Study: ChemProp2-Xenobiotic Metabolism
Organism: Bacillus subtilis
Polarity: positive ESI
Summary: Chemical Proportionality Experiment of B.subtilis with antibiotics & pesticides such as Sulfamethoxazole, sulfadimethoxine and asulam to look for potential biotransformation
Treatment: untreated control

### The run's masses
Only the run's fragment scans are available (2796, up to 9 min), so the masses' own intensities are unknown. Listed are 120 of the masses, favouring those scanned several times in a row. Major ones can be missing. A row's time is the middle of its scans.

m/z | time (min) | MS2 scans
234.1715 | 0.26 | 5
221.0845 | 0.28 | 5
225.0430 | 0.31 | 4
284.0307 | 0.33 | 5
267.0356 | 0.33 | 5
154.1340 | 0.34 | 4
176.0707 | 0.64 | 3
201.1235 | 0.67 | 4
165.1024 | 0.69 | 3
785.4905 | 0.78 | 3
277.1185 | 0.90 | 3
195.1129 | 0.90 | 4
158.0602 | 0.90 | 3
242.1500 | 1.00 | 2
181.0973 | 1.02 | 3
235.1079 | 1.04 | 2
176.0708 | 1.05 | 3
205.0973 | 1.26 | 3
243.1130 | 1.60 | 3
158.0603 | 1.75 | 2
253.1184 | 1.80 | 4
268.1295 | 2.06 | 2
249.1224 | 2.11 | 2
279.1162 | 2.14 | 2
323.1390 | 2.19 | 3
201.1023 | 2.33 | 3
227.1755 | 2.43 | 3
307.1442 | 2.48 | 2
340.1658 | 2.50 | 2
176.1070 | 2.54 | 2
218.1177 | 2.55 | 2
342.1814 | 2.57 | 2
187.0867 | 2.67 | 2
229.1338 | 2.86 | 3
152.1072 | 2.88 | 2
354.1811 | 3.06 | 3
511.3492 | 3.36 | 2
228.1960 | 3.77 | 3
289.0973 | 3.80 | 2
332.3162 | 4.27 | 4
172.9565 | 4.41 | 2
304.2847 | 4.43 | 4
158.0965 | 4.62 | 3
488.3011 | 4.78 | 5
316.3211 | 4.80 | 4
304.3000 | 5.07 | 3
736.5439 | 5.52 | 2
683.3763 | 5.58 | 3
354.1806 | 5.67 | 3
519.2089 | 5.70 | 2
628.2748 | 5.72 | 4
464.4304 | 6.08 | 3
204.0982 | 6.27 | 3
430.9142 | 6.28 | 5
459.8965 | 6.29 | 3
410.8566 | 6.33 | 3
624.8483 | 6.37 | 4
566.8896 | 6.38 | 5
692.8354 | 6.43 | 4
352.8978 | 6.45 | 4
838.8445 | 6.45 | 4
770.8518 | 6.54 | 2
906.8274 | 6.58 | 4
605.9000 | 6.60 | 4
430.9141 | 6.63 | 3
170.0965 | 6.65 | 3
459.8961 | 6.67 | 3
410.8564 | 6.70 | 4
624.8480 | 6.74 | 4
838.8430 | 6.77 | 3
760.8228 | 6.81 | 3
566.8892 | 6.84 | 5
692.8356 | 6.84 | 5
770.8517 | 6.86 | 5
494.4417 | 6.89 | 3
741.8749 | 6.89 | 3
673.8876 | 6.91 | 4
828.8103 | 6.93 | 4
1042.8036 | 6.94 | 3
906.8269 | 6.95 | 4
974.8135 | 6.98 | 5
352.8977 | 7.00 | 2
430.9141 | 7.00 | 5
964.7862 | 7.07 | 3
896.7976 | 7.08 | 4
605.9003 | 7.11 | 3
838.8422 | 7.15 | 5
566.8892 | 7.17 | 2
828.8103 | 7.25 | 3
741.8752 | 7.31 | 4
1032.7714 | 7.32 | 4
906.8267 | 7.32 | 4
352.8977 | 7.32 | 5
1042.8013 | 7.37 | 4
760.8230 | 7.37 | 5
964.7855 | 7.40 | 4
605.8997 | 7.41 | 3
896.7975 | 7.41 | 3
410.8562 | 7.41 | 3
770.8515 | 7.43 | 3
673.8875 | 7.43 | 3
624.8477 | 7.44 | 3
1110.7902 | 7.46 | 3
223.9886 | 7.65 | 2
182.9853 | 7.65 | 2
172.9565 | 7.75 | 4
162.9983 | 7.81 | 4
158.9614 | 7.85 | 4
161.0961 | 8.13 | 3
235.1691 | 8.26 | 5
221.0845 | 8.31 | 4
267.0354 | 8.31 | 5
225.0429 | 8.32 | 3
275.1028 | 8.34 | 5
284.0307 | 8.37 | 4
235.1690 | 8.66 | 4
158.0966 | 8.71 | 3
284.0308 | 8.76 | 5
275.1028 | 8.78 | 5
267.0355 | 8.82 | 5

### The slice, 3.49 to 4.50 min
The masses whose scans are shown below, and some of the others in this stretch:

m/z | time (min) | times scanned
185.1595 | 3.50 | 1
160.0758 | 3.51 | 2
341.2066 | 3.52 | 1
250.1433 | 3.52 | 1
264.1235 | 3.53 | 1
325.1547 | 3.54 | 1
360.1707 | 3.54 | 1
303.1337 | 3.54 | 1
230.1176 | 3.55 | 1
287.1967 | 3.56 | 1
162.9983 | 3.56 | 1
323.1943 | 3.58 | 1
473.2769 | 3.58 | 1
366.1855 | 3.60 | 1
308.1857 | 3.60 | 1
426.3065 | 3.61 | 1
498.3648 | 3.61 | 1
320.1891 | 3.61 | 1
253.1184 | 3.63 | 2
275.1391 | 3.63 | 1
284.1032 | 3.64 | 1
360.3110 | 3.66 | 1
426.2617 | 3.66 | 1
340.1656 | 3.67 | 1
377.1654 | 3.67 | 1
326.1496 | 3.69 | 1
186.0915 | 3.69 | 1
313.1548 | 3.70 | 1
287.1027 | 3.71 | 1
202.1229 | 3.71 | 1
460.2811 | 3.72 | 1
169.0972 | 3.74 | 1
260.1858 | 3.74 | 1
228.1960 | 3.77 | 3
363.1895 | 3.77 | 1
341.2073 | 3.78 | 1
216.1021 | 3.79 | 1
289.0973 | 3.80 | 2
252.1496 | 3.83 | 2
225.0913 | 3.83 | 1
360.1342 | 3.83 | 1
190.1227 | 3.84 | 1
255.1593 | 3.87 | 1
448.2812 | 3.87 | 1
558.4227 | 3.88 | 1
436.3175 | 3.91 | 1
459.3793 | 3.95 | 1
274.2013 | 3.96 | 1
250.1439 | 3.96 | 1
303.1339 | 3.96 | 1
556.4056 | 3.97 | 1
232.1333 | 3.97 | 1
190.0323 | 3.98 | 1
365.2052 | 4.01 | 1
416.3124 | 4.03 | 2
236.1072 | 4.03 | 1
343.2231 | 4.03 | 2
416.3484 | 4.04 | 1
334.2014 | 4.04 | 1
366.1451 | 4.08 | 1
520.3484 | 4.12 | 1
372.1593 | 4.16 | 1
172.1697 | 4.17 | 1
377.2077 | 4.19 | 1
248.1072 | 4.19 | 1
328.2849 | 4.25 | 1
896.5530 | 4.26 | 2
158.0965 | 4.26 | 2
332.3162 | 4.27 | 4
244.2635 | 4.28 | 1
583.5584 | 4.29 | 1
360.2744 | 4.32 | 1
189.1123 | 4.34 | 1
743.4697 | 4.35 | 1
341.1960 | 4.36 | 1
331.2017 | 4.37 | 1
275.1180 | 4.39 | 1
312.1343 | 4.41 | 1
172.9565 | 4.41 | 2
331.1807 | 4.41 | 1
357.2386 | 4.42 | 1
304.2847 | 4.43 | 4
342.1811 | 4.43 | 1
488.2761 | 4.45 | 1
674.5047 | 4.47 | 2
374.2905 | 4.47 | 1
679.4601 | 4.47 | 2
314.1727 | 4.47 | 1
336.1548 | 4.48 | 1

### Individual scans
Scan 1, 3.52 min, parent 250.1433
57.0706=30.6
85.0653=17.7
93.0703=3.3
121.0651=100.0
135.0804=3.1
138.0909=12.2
The ion is C14H20NO3+. (p = 1.00). Class: Phenols.
Assigned peaks:
- m/z 57.0706 C4H9+ loss of C10H11NO3
- m/z 85.0653 C5H9O+ loss of C9H11NO2
- m/z 121.0651 C8H9O+ loss of C6H11NO2
- m/z 138.0909 C8H12NO+ loss of C6H8O2

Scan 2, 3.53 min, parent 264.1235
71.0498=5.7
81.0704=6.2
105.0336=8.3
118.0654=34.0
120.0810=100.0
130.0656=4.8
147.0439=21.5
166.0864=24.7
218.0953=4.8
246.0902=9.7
Ion C14H18NO4+, likely [M+H]+ of C14H17NO4; structure open. (p = 0.95). Class: Carboxylic acids and derivatives.
Assigned peaks:
- m/z 71.0498 C4H7O+ loss of C10H11NO3
- m/z 81.0704 C6H9+ loss of C8H9NO4
- m/z 105.0336 C7H5O+ loss of C7H13NO3
- m/z 118.0654 C8H8N+ loss of C6H10O4
- m/z 120.0810 C8H10N+ loss of C6H8O4
- m/z 130.0656 C9H8N+ loss of C5H10O4
- m/z 147.0439 C9H7O2+ loss of C5H11NO2
- m/z 166.0864 C9H12NO2+ loss of C5H6O2
Chance of each structure for C14H17NO4 [M+H]+:
- 6% 2-(2-oxopentanoylamino)-3-phenylpropanoic acid, CCCC(=O)C(=O)NC(Cc1ccccc1)C(=O)O
- 5% CC(C)C(=O)C(=O)NC(Cc1ccccc1)C(=O)O (in silico)
- 4% 2-(4-oxopentanoylamino)-3-phenylpropanoic acid, CC(=O)CCC(=O)NC(Cc1ccccc1)C(=O)O
- 85% not listed

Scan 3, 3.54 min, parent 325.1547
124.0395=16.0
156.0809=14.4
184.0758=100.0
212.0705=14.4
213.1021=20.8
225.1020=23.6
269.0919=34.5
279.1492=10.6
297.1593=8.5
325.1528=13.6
Formula only (level 4): C19H20N2O3, [M+H]+.
Assigned peaks:
- m/z 124.0395 C6H6NO2+
- m/z 156.0809 C11H10N+ loss of C8H11NO3
- m/z 184.0758 C12H10NO+ loss of C7H11NO2
- m/z 212.0705 C13H10NO2+ loss of C6H11NO
- m/z 213.1021 C13H13N2O+ loss of C6H8O2
- m/z 225.1020 C14H13N2O+ loss of C5H8O2
- m/z 269.0919 C15H13N2O3+ loss of C4H8
- m/z 279.1492 C18H19N2O+ loss of CH2O2
- m/z 297.1593 C18H21N2O2+ loss of CO
- m/z 325.1528 C19H21N2O3+ (precursor)

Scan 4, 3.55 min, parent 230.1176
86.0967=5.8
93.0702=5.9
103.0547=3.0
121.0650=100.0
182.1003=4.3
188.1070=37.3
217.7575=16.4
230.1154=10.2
Ion C14H16NO2+, likely [M+H]+ of C14H15NO2; structure open. (p = 0.77).
Assigned peaks:
- m/z 93.0702 C7H9+ loss of C7H7NO2
- m/z 121.0650 C8H9O+ loss of C6H7NO
- m/z 188.1070 C12H14NO+ loss of C2H2O
- m/z 230.1154 C14H16NO2+ (precursor)
Chance of each structure for C14H15NO2 [M+H]+:
- 12% Cc1ccc(C=O)n1CCc1ccc(O)cc1 (in silico)
- 88% not listed

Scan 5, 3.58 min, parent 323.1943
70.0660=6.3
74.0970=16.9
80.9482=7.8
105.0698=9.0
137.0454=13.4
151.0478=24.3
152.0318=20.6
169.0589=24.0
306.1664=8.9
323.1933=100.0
Ion C15H28N2NaO4+, likely [M+Na]+ of C15H28N2O4; structure open. (p = 0.99). Class: Carboxylic acids and derivatives.
Assigned peaks:
- m/z 70.0660 C4H8N+
- m/z 74.0970 C4H12N+
- m/z 105.0698 C8H9+
- m/z 151.0478 C5H8N2NaO2+ loss of C10H20O2
- m/z 152.0318 C5H7NNaO3+ loss of C10H21NO
- m/z 169.0589 C5H10N2NaO3+ loss of C10H18O
- m/z 323.1933 C15H28N2NaO4+ (precursor)
Chance of each structure for C15H28N2O4 [M+Na]+:
- 7% Gln-C10:0, CCCCCCCCCC(=O)NC(CCC(N)=O)C(=O)O
- 93% not listed

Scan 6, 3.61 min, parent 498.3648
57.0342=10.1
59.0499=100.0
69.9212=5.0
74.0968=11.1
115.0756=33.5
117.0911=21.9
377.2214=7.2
Ion C24H52NO9+, likely [M+NH4]+ of C24H48O9; structure open. (p = 0.86). Class: Organooxygen compounds.
Assigned peaks:
- m/z 57.0342 C3H5O+
- m/z 59.0499 C3H7O+
- m/z 115.0756 C6H11O2+
- m/z 117.0911 C6H13O2+

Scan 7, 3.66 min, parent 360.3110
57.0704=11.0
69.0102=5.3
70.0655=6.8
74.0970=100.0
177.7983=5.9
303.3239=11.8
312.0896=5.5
The ion is C20H42NO4+. (p = 0.92).
Assigned peaks:
- m/z 57.0704 C4H9+
- m/z 70.0655 C4H8N+
- m/z 74.0970 C4H12N+

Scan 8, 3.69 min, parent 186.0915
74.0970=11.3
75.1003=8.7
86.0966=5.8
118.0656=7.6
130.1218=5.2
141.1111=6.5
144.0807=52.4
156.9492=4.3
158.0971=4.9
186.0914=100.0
The ion is C12H12NO+. (p = 1.00).
Assigned peaks:
- m/z 118.0656 C8H8N+ loss of C4H4O
- m/z 144.0807 C10H10N+ loss of C2H2O
- m/z 158.0971 C11H12N+ loss of CO
- m/z 186.0914 C12H12NO+ (precursor)

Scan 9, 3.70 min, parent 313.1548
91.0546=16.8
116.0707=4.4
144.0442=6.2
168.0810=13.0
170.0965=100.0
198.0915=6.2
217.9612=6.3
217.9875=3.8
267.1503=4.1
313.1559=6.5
Ion C18H21N2O3+, likely [M+H]+ of C18H20N2O3; structure open. (p = 0.96).
Assigned peaks:
- m/z 91.0546 C7H7+
- m/z 116.0707 C5H10NO2+ loss of C13H11NO
- m/z 144.0442 C9H6NO+ loss of C9H15NO2
- m/z 168.0810 C12H10N+ loss of C6H11NO3
- m/z 170.0965 C12H12N+ loss of C6H9NO3
- m/z 198.0915 C13H12NO+ loss of C5H9NO2
- m/z 267.1503 C17H19N2O+ loss of CH2O2
- m/z 313.1559 C18H21N2O3+ (precursor)

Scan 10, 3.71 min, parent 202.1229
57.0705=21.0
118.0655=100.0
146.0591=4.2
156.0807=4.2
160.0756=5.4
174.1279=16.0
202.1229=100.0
Ion C13H16NO+, likely [M+H]+ of C13H15NO; structure open. (p = 0.76).
Assigned peaks:
- m/z 57.0705 C4H9+ loss of C9H7NO
- m/z 118.0655 C8H8N+ loss of C5H8O
- m/z 156.0807 C11H10N+ loss of C2H6O
- m/z 160.0756 C10H10NO+ loss of C3H6
- m/z 174.1279 C12H16N+ loss of CO
- m/z 202.1229 C13H16NO+ (precursor)
Chance of each structure for C13H15NO [M+H]+:
- 10% 1-(1H-indol-3-yl)-2-methylbutan-1-one, CCC(C)C(=O)c1c[nH]c2ccccc12
- 90% not listed

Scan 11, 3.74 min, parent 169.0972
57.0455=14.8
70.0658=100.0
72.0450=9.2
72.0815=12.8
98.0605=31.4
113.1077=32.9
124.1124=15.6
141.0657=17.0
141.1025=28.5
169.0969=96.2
[M+H]+ of C8H12N2O2; best candidate, uncertain: Cyclo(-Ala-Pro), CC1N=C(O)C2CCCN2C1=O. (p = 0.64).
Assigned peaks:
- m/z 57.0455 C2H5N2+ loss of C6H8O2
- m/z 70.0658 C4H8N+ loss of C4H5NO2
- m/z 72.0450 C3H6NO+ loss of C5H7NO
- m/z 72.0815 C4H10N+ loss of C4H3NO2
- m/z 98.0605 C5H8NO+ loss of C3H5NO
- m/z 113.1077 C6H13N2+ loss of C2O2
- m/z 141.0657 C6H9N2O2+ loss of C2H4
- m/z 141.1025 C7H13N2O+ loss of CO
- m/z 169.0969 C8H13N2O2+ (precursor)
Chance of each structure for C8H12N2O2 [M+H]+:
- 64% Cyclo(-Ala-Pro), CC1N=C(O)C2CCCN2C1=O
- 3% 3-methyl-6-propan-2-ylidenepiperazine-2,5-dione, CC(C)=C1NC(=O)C(C)NC1=O
- 33% not listed

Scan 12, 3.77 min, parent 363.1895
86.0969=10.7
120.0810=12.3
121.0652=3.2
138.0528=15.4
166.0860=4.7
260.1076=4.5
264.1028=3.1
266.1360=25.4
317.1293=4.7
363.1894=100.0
Ion C17H28N2NaO5+, likely [M+Na]+ of C17H28N2O5; structure open. (p = 0.96).
Assigned peaks:
- m/z 86.0969 C5H12N+
- m/z 120.0810 C8H10N+
- m/z 121.0652 C8H9O+
- m/z 138.0528 C5H9NNaO2+
- m/z 166.0860 C9H12NO2+ loss of C8H16NNaO3
- m/z 266.1360 C12H21NNaO4+ loss of C5H7NO
- m/z 363.1894 C17H28N2NaO5+ (precursor)

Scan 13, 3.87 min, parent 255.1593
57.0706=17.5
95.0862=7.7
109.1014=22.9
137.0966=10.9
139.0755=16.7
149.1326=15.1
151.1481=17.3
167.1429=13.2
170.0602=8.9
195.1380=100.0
Ion C14H23O4+, likely [M+H]+ of C14H22O4; structure open. (p = 0.90).
Assigned peaks:
- m/z 57.0706 C4H9+ loss of C10H14O4
- m/z 95.0862 C7H11+ loss of C7H12O4
- m/z 109.1014 C8H13+ loss of C6H10O4
- m/z 137.0966 C9H13O+ loss of C5H10O3
- m/z 139.0755 C8H11O2+ loss of C6H12O2
- m/z 149.1326 C11H17+ loss of C3H6O4
- m/z 151.1481 C11H19+ loss of C3H4O4
- m/z 167.1429 C11H19O+ loss of C3H4O3
- m/z 195.1380 C12H19O2+ loss of C2H4O2

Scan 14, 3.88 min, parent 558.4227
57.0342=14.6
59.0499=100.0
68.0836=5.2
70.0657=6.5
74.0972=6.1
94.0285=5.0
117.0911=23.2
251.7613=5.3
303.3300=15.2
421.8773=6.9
[M+NH4]+ of C27H56O10, probably PPG (9), CC(O)COC(C)COC(C)COC(C)COC(C)COC(C)COC(C)COC(C)COC(C)CO. (p = 0.82). Class: Organooxygen compounds.
Assigned peaks:
- m/z 57.0342 C3H5O+
- m/z 59.0499 C3H7O+
- m/z 117.0911 C6H13O2+
Chance of each structure for C27H56O10 [M+NH4]+:
- 82% PPG (9), CC(O)COC(C)COC(C)COC(C)COC(C)COC(C)COC(C)COC(C)COC(C)CO
- 18% not listed

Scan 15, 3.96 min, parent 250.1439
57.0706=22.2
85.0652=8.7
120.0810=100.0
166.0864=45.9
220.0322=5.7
The ion is C14H20NO3+. (p = 1.00).
Assigned peaks:
- m/z 57.0706 C4H9+ loss of C10H11NO3
- m/z 85.0652 C5H9O+ loss of C9H11NO2
- m/z 120.0810 C8H10N+ loss of C6H10O3
- m/z 166.0864 C9H12NO2+ loss of C5H8O

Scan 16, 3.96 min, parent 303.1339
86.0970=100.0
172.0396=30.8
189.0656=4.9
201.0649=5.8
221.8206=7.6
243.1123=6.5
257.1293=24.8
Ion C16H19N2O4+, likely [M+H]+ of C16H18N2O4; structure open. (p = 1.00).
Assigned peaks:
- m/z 86.0970 C5H12N+
- m/z 172.0396 C10H6NO2+ loss of C6H13NO2
- m/z 189.0656 C10H9N2O2+ loss of C6H10O2
- m/z 243.1123 C14H15N2O2+ loss of C2H4O2
- m/z 257.1293 C15H17N2O2+ loss of CH2O2
Chance of each structure for C16H18N2O4 [M+H]+:
- 14% CC(C)CC(NC(=O)C(C#N)=Cc1ccc(O)cc1)C(=O)O (in silico)
- 4% CC(C)CC(N=Cc1nc(-c2ccccc2)oc1O)C(=O)O
- 4% CCC(C)C(NC(=O)C(C#N)=Cc1ccc(O)cc1)C(=O)O (in silico)
- 78% not listed

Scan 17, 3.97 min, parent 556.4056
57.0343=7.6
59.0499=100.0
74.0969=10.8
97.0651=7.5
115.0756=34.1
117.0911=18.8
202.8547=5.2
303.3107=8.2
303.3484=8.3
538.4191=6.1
Ion C27H58NO10+, likely [M+NH4]+ of C27H54O10; structure open. (p = 0.89). Class: Organooxygen compounds. This scan alone may not settle the call.
Assigned peaks:
- m/z 57.0343 C3H5O+
- m/z 59.0499 C3H7O+
- m/z 97.0651 C6H9O+
- m/z 115.0756 C6H11O2+
- m/z 117.0911 C6H13O2+
Chance of each structure for C27H54O10 [M+NH4]+:
- 10% CC(O)COC(C)COC(C)COC(C)COC(C)COC(C)COC(C)COC(C)COCC1CO1 (in silico)
- 3% CC(CO)OCC(C)OCC(C)OCC(C)OCC(C)OCC(C)OCC(C)OCC(C)OCC1CO1 (in silico)
- 87% not listed

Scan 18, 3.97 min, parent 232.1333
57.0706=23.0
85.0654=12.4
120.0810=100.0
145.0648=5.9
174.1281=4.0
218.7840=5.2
The ion is C14H18NO2+. (p = 1.00).
Assigned peaks:
- m/z 57.0706 C4H9+ loss of C10H9NO2
- m/z 85.0654 C5H9O+ loss of C9H9NO
- m/z 120.0810 C8H10N+ loss of C6H8O2
- m/z 145.0648 C10H9O+ loss of C4H9NO
- m/z 174.1281 C12H16N+ loss of C2H2O2
Chance of each structure for C14H19NO3 [M+H-H2O]+:
- 16% 2-pentanamido-3-phenylpropanoic acid, CCCCC(=O)NC(Cc1ccccc1)C(=O)O
- 84% not listed

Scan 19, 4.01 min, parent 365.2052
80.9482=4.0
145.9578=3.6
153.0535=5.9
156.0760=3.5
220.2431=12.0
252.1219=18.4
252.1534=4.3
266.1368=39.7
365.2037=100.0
Ion C17H30N2NaO5+, likely [M+Na]+ of C17H30N2O5; structure open. (p = 0.96).
Assigned peaks:
- m/z 252.1219 C11H19NNaO4+ loss of C6H11NO
- m/z 266.1368 C12H21NNaO4+ loss of C5H9NO
- m/z 365.2037 C17H30N2NaO5+ (precursor)
Chance of each structure for C17H30N2O5 [M+Na]+:
- 10% CC(C)CC(=O)C(=O)NC(CC(C)C)C(=O)NC(C(=O)O)C(C)C (in silico)
- 6% CCC(C)C(NC(=O)C(=O)CC(C)C)C(=O)NC(C(=O)O)C(C)C (in silico)
- 84% not listed

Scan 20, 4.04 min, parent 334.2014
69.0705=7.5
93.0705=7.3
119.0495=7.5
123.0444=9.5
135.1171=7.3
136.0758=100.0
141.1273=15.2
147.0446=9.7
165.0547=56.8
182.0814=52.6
Ion C19H28NO4+, likely [M+H]+ of C19H27NO4; structure open. (p = 0.97). Class: Carboxylic acids and derivatives.
Assigned peaks:
- m/z 69.0705 C5H9+
- m/z 93.0705 C7H9+
- m/z 119.0495 C8H7O+
- m/z 123.0444 C7H7O2+
- m/z 135.1171 C10H15+ loss of C9H13NO4
- m/z 136.0758 C8H10NO+ loss of C11H18O3
- m/z 141.1273 C9H17O+ loss of C10H11NO3
- m/z 147.0446 C9H7O2+ loss of C10H21NO2
- m/z 165.0547 C9H9O3+ loss of C10H19NO
- m/z 182.0814 C9H12NO3+ loss of C10H16O

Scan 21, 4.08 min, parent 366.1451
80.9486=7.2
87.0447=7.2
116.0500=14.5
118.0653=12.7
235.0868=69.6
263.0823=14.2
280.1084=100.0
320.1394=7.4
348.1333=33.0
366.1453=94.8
Ion C20H20N3O4+, likely [M+H]+ of C20H19N3O4; structure open. (p = 0.91).
Assigned peaks:
- m/z 87.0447 C4H7O2+
- m/z 116.0500 C8H6N+
- m/z 118.0653 C8H8N+
- m/z 235.0868 C15H11N2O+ loss of C5H9NO3
- m/z 263.0823 C16H11N2O2+ loss of C4H9NO2
- m/z 280.1084 C16H14N3O2+ loss of C4H6O2
- m/z 320.1394 C19H18N3O2+ loss of CH2O2
- m/z 366.1453 C20H20N3O4+ (precursor)

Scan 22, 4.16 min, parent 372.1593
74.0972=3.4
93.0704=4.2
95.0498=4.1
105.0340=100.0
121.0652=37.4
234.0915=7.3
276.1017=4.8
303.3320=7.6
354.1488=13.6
The ion is C24H22NO3+. (p = 0.90).
Assigned peaks:
- m/z 93.0704 C7H9+
- m/z 95.0498 C6H7O+
- m/z 105.0340 C7H5O+
- m/z 121.0652 C8H9O+
- m/z 234.0915 C16H12NO+ loss of C8H10O2
- m/z 276.1017 C18H14NO2+ loss of C6H8O
- m/z 354.1488 C24H20NO2+ loss of H2O

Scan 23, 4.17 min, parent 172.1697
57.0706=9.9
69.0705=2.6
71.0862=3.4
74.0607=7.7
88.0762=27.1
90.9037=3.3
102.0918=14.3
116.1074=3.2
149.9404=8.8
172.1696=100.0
Ion C10H22NO+, likely [M+H]+ of C10H21NO; structure open. (p = 0.99).
Assigned peaks:
- m/z 57.0706 C4H9+ loss of C6H13NO
- m/z 69.0705 C5H9+ loss of C5H13NO
- m/z 71.0862 C5H11+ loss of C5H11NO
- m/z 74.0607 C3H8NO+ loss of C7H14
- m/z 88.0762 C4H10NO+ loss of C6H12
- m/z 102.0918 C5H12NO+ loss of C5H10
- m/z 116.1074 C6H14NO+ loss of C4H8
- m/z 172.1696 C10H22NO+ (precursor)
Chance of each structure for C10H21NO [M+H]+:
- 49% Decanamide, CCCCCCCCCC(N)=O
- 51% not listed

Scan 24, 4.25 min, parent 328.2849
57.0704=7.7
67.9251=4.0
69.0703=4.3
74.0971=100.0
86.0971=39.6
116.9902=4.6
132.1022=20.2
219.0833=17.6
Ion C19H38NO3+, likely [M+H]+ of C19H37NO3; structure open. (p = 0.92). Class: Carboxylic acids and derivatives.
Assigned peaks:
- m/z 57.0704 C4H9+
- m/z 69.0703 C5H9+
- m/z 74.0971 C4H12N+
- m/z 86.0971 C5H12N+
- m/z 132.1022 C6H14NO2+ loss of C13H24O

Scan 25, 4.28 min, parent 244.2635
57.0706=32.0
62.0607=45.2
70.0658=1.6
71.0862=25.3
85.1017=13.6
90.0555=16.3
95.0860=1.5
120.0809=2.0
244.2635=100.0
Ion C15H34NO+, likely [M+H]+ of C15H33NO; structure open. (p = 0.97).
Assigned peaks:
- m/z 57.0706 C4H9+ loss of C11H25NO
- m/z 62.0607 C2H8NO+ loss of C13H26
- m/z 71.0862 C5H11+ loss of C10H23NO
- m/z 85.1017 C6H13+ loss of C9H21NO
- m/z 244.2635 C15H34NO+ (precursor)
Chance of each structure for C15H33NO [M+H]+:
- 15% 2-(tridecan-2-ylamino)ethanol, CCCCCCCCCCCC(C)NCCO
- 85% not listed

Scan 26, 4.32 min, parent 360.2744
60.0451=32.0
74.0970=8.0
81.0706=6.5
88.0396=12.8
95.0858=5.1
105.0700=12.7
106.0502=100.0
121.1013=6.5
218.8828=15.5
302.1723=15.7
Ion C19H38NO5+, likely [M+H]+ of C19H37NO5; structure open. (p = 0.97). Class: Carboxylic acids and derivatives.
Assigned peaks:
- m/z 60.0451 C2H6NO+
- m/z 74.0970 C4H12N+
- m/z 81.0706 C6H9+
- m/z 88.0396 C3H6NO2+
- m/z 95.0858 C7H11+
- m/z 105.0700 C8H9+
- m/z 106.0502 C3H8NO3+
- m/z 121.1013 C9H13+

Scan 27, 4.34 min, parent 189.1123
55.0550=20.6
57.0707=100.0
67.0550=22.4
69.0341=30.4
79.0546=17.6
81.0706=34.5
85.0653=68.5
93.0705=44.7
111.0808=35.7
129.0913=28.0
The ion is C9H17O4+. (p = 0.99).
Assigned peaks:
- m/z 55.0550 C4H7+ loss of C5H10O4
- m/z 57.0707 C4H9+ loss of C5H8O4
- m/z 67.0550 C5H7+ loss of C4H10O4
- m/z 69.0341 C4H5O+ loss of C5H12O3
- m/z 79.0546 C6H7+
- m/z 81.0706 C6H9+ loss of C3H8O4
- m/z 85.0653 C5H9O+ loss of C4H8O3
- m/z 93.0705 C7H9+
- m/z 111.0808 C7H11O+ loss of C2H6O3
- m/z 129.0913 C7H13O2+ loss of C2H4O2

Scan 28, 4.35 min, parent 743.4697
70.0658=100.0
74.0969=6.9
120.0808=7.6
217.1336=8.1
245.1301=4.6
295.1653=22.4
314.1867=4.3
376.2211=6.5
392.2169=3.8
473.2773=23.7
Fragments with one fitting formula: 120.0808 C8H10N+, 74.0969 C4H12N+.

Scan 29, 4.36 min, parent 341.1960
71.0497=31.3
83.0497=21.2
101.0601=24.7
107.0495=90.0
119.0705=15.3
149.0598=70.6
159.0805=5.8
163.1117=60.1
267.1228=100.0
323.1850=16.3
The ion is C18H29O6+. (p = 1.00). Class: Benzene and substituted derivatives.
Assigned peaks:
- m/z 71.0497 C4H7O+
- m/z 83.0497 C5H7O+
- m/z 101.0601 C5H9O2+
- m/z 107.0495 C7H7O+
- m/z 119.0705 C5H11O3+
- m/z 149.0598 C9H9O2+ loss of C9H20O4
- m/z 159.0805 C11H11O+
- m/z 163.1117 C11H15O+ loss of C7H14O5
- m/z 267.1228 C14H19O5+ loss of C4H10O
- m/z 323.1850 C18H27O5+ loss of H2O

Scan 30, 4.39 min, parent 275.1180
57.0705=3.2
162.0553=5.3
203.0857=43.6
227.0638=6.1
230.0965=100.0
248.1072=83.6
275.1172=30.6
Formula C18H14N2O ([M+H]+), rings plus double bonds: 13. No structure assigned.
Assigned peaks:
- m/z 203.0857 C16H11+ loss of C2H4N2O
- m/z 230.0965 C17H12N+ loss of CH3NO
- m/z 248.1072 C17H14NO+ loss of HCN
- m/z 275.1172 C18H15N2O+ (precursor)

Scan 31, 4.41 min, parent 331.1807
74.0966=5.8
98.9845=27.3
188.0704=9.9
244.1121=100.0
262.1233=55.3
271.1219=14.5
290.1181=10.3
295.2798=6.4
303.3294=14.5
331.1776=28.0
Candidate ion formulas, none certain: C22H23N2O+ 0.72. If right, neutral C22H22N2O, [M+H]+. Assuming C22H23N2O+: assigned product ions: 262.1233 C18H16NO+, 244.1121 C18H14N+, 74.0966 C4H12N+.

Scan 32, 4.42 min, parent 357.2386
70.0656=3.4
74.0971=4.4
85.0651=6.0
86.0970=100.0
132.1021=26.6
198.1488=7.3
Ion C18H33N2O5+, likely [M+H]+ of C18H32N2O5; structure open. (p = 0.98). Class: Carboxylic acids and derivatives.
Assigned peaks:
- m/z 74.0971 C4H12N+
- m/z 85.0651 C5H9O+
- m/z 86.0970 C5H12N+
- m/z 132.1021 C6H14NO2+
- m/z 198.1488 C11H20NO2+ loss of C7H13NO3

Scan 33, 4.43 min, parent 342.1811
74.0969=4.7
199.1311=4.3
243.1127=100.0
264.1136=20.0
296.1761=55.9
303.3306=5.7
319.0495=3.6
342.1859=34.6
Formula only (level 4): C19H23N3O3, [M+H]+.
Assigned peaks:
- m/z 74.0969 C4H12N+
- m/z 243.1127 C14H15N2O2+ loss of C5H9NO
- m/z 264.1136 C16H14N3O+
- m/z 296.1761 C18H22N3O+ loss of CH2O2
- m/z 342.1859 C19H24N3O3+ (precursor)

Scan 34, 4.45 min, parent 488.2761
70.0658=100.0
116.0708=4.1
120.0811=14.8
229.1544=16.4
The ion is C26H38N3O6+. (p = 0.99).
Assigned peaks:
- m/z 70.0658 C4H8N+
- m/z 116.0708 C5H10NO2+
- m/z 120.0811 C8H10N+
- m/z 229.1544 C11H21N2O3+

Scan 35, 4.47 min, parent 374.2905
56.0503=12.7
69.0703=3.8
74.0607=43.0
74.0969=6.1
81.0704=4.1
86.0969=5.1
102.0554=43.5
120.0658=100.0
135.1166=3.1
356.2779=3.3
Ion C20H40NO5+, likely [M+H]+ of C20H39NO5; structure open. (p = 0.98). Class: Carboxylic acids and derivatives.
Assigned peaks:
- m/z 56.0503 C3H6N+
- m/z 74.0607 C3H8NO+
- m/z 74.0969 C4H12N+
- m/z 81.0704 C6H9+
- m/z 86.0969 C5H12N+
- m/z 102.0554 C4H8NO2+
- m/z 120.0658 C4H10NO3+
Chance of each structure for C20H39NO5 [M+H]+:
- 5% CC(O)C(NC(=O)CCCCCCCCCCCCCCCO)C(=O)O (in silico)
- 5% CCCCCCC(O)CCCCCCCCC(=O)NC(C(=O)O)C(C)O (in silico)
- 3% CCCCCCCCCCCCCCC(O)C(=O)NC(C(=O)O)C(C)O (in silico)
- 87% not listed

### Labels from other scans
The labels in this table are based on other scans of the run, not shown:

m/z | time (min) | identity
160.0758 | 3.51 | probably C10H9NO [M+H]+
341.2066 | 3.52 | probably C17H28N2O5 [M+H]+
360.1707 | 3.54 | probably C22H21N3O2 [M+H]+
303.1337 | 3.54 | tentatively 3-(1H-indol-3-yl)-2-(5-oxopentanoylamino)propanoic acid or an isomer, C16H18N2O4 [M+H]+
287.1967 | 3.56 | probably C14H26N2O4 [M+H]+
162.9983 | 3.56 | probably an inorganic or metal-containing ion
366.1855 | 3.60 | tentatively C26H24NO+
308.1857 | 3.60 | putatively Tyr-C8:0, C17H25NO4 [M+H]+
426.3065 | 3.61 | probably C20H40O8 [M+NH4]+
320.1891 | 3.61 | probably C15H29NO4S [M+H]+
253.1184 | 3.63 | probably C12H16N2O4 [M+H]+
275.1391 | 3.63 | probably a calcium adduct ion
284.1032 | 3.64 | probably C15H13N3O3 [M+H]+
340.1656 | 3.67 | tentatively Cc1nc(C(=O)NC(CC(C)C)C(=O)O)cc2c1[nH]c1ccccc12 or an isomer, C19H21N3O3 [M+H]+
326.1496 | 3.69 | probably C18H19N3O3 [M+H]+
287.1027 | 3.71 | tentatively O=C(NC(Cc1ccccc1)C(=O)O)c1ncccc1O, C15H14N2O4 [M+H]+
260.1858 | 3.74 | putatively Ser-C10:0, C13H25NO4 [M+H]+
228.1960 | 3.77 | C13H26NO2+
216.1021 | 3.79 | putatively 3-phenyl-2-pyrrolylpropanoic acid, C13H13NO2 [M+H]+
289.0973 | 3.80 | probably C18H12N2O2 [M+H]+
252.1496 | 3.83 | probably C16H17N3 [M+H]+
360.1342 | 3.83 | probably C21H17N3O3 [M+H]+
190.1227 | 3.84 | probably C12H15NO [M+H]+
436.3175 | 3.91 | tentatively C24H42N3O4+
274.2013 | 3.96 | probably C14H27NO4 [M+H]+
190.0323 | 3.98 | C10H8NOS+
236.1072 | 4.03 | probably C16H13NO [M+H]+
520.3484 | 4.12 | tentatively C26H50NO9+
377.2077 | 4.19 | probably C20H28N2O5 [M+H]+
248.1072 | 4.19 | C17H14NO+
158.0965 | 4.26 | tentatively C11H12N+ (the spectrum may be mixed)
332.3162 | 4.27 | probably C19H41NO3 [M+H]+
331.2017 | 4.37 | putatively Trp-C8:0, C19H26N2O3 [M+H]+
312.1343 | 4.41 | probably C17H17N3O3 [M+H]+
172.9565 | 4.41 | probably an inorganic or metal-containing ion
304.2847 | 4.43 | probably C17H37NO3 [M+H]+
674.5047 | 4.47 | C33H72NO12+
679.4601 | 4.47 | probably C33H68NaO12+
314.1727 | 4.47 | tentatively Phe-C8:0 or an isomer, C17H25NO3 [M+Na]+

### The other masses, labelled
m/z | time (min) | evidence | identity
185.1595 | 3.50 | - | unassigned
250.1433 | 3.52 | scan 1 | C14H20NO3+
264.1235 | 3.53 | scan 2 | probably C14H17NO4 [M+H]+
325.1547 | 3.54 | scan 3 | probably C19H20N2O3 [M+H]+
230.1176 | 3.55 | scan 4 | probably C14H15NO2 [M+H]+
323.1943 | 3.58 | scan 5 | probably C15H28N2O4 [M+Na]+
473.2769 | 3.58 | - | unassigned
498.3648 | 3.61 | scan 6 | probably C24H48O9 [M+NH4]+
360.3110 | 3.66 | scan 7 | C20H42NO4+
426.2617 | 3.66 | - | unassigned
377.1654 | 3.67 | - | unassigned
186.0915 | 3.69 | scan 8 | C12H12NO+
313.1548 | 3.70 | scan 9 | probably C18H20N2O3 [M+H]+
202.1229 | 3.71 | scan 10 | probably C13H15NO [M+H]+
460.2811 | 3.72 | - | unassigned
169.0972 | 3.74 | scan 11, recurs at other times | tentatively Cyclo(-Ala-Pro), C8H12N2O2 [M+H]+ (perhaps background, or a peak's tail)
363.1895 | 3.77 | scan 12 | probably C17H28N2O5 [M+Na]+
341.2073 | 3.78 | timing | probably [M+H]+ of the molecule that gives 363.1895 (C17H28N2O5)
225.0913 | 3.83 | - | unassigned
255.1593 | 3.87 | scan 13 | probably C14H22O4 [M+H]+
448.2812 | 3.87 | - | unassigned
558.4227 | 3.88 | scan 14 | likely PPG (9), C27H56O10 [M+NH4]+, usually a lab contaminant
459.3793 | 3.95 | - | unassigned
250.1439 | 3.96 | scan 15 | C14H20NO3+
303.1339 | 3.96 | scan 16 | probably C16H18N2O4 [M+H]+
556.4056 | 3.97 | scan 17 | probably C27H54O10 [M+NH4]+
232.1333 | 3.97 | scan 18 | C14H18NO2+
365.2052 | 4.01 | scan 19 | probably C17H30N2O5 [M+Na]+
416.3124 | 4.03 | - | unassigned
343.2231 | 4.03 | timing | probably [M+H]+ of the molecule that gives 365.2052 (C17H30N2O5)
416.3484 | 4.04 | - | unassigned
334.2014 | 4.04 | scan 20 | probably C19H27NO4 [M+H]+
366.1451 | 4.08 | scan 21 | probably C20H19N3O4 [M+H]+
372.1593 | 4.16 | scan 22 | C24H22NO3+
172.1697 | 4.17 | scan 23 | probably C10H21NO [M+H]+
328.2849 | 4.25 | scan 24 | probably C19H37NO3 [M+H]+
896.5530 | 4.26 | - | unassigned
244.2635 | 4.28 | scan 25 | probably C15H33NO [M+H]+
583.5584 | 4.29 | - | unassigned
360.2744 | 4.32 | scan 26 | probably C19H37NO5 [M+H]+
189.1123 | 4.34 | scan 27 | C9H17O4+
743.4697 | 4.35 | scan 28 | unassigned
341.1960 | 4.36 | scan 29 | C18H29O6+
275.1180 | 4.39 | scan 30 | probably C18H14N2O [M+H]+
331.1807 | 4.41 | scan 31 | unassigned
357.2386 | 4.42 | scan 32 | probably C18H32N2O5 [M+H]+
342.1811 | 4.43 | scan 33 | probably C19H23N3O3 [M+H]+
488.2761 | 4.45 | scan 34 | C26H38N3O6+
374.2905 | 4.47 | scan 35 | probably C20H39NO5 [M+H]+
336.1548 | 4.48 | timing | probably [M+2Na-H]+ of the molecule that gives 314.1727 (tentatively Phe-C8:0 or an isomer)

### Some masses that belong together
- At 3.77 min, 2 masses probably come from one molecule, C17H28N2O5: 363.1895 [M+Na]+ and 341.2073 [M+H]+.
- At 4.01 min, 2 masses probably come from one molecule, C17H30N2O5: 365.2052 [M+Na]+ and 343.2231 [M+H]+.
- At 4.47 min, 2 masses probably come from one molecule, tentatively Phe-C8:0 or an isomer (C17H25NO3): 314.1727 [M+Na]+ and 336.1548 [M+2Na-H]+.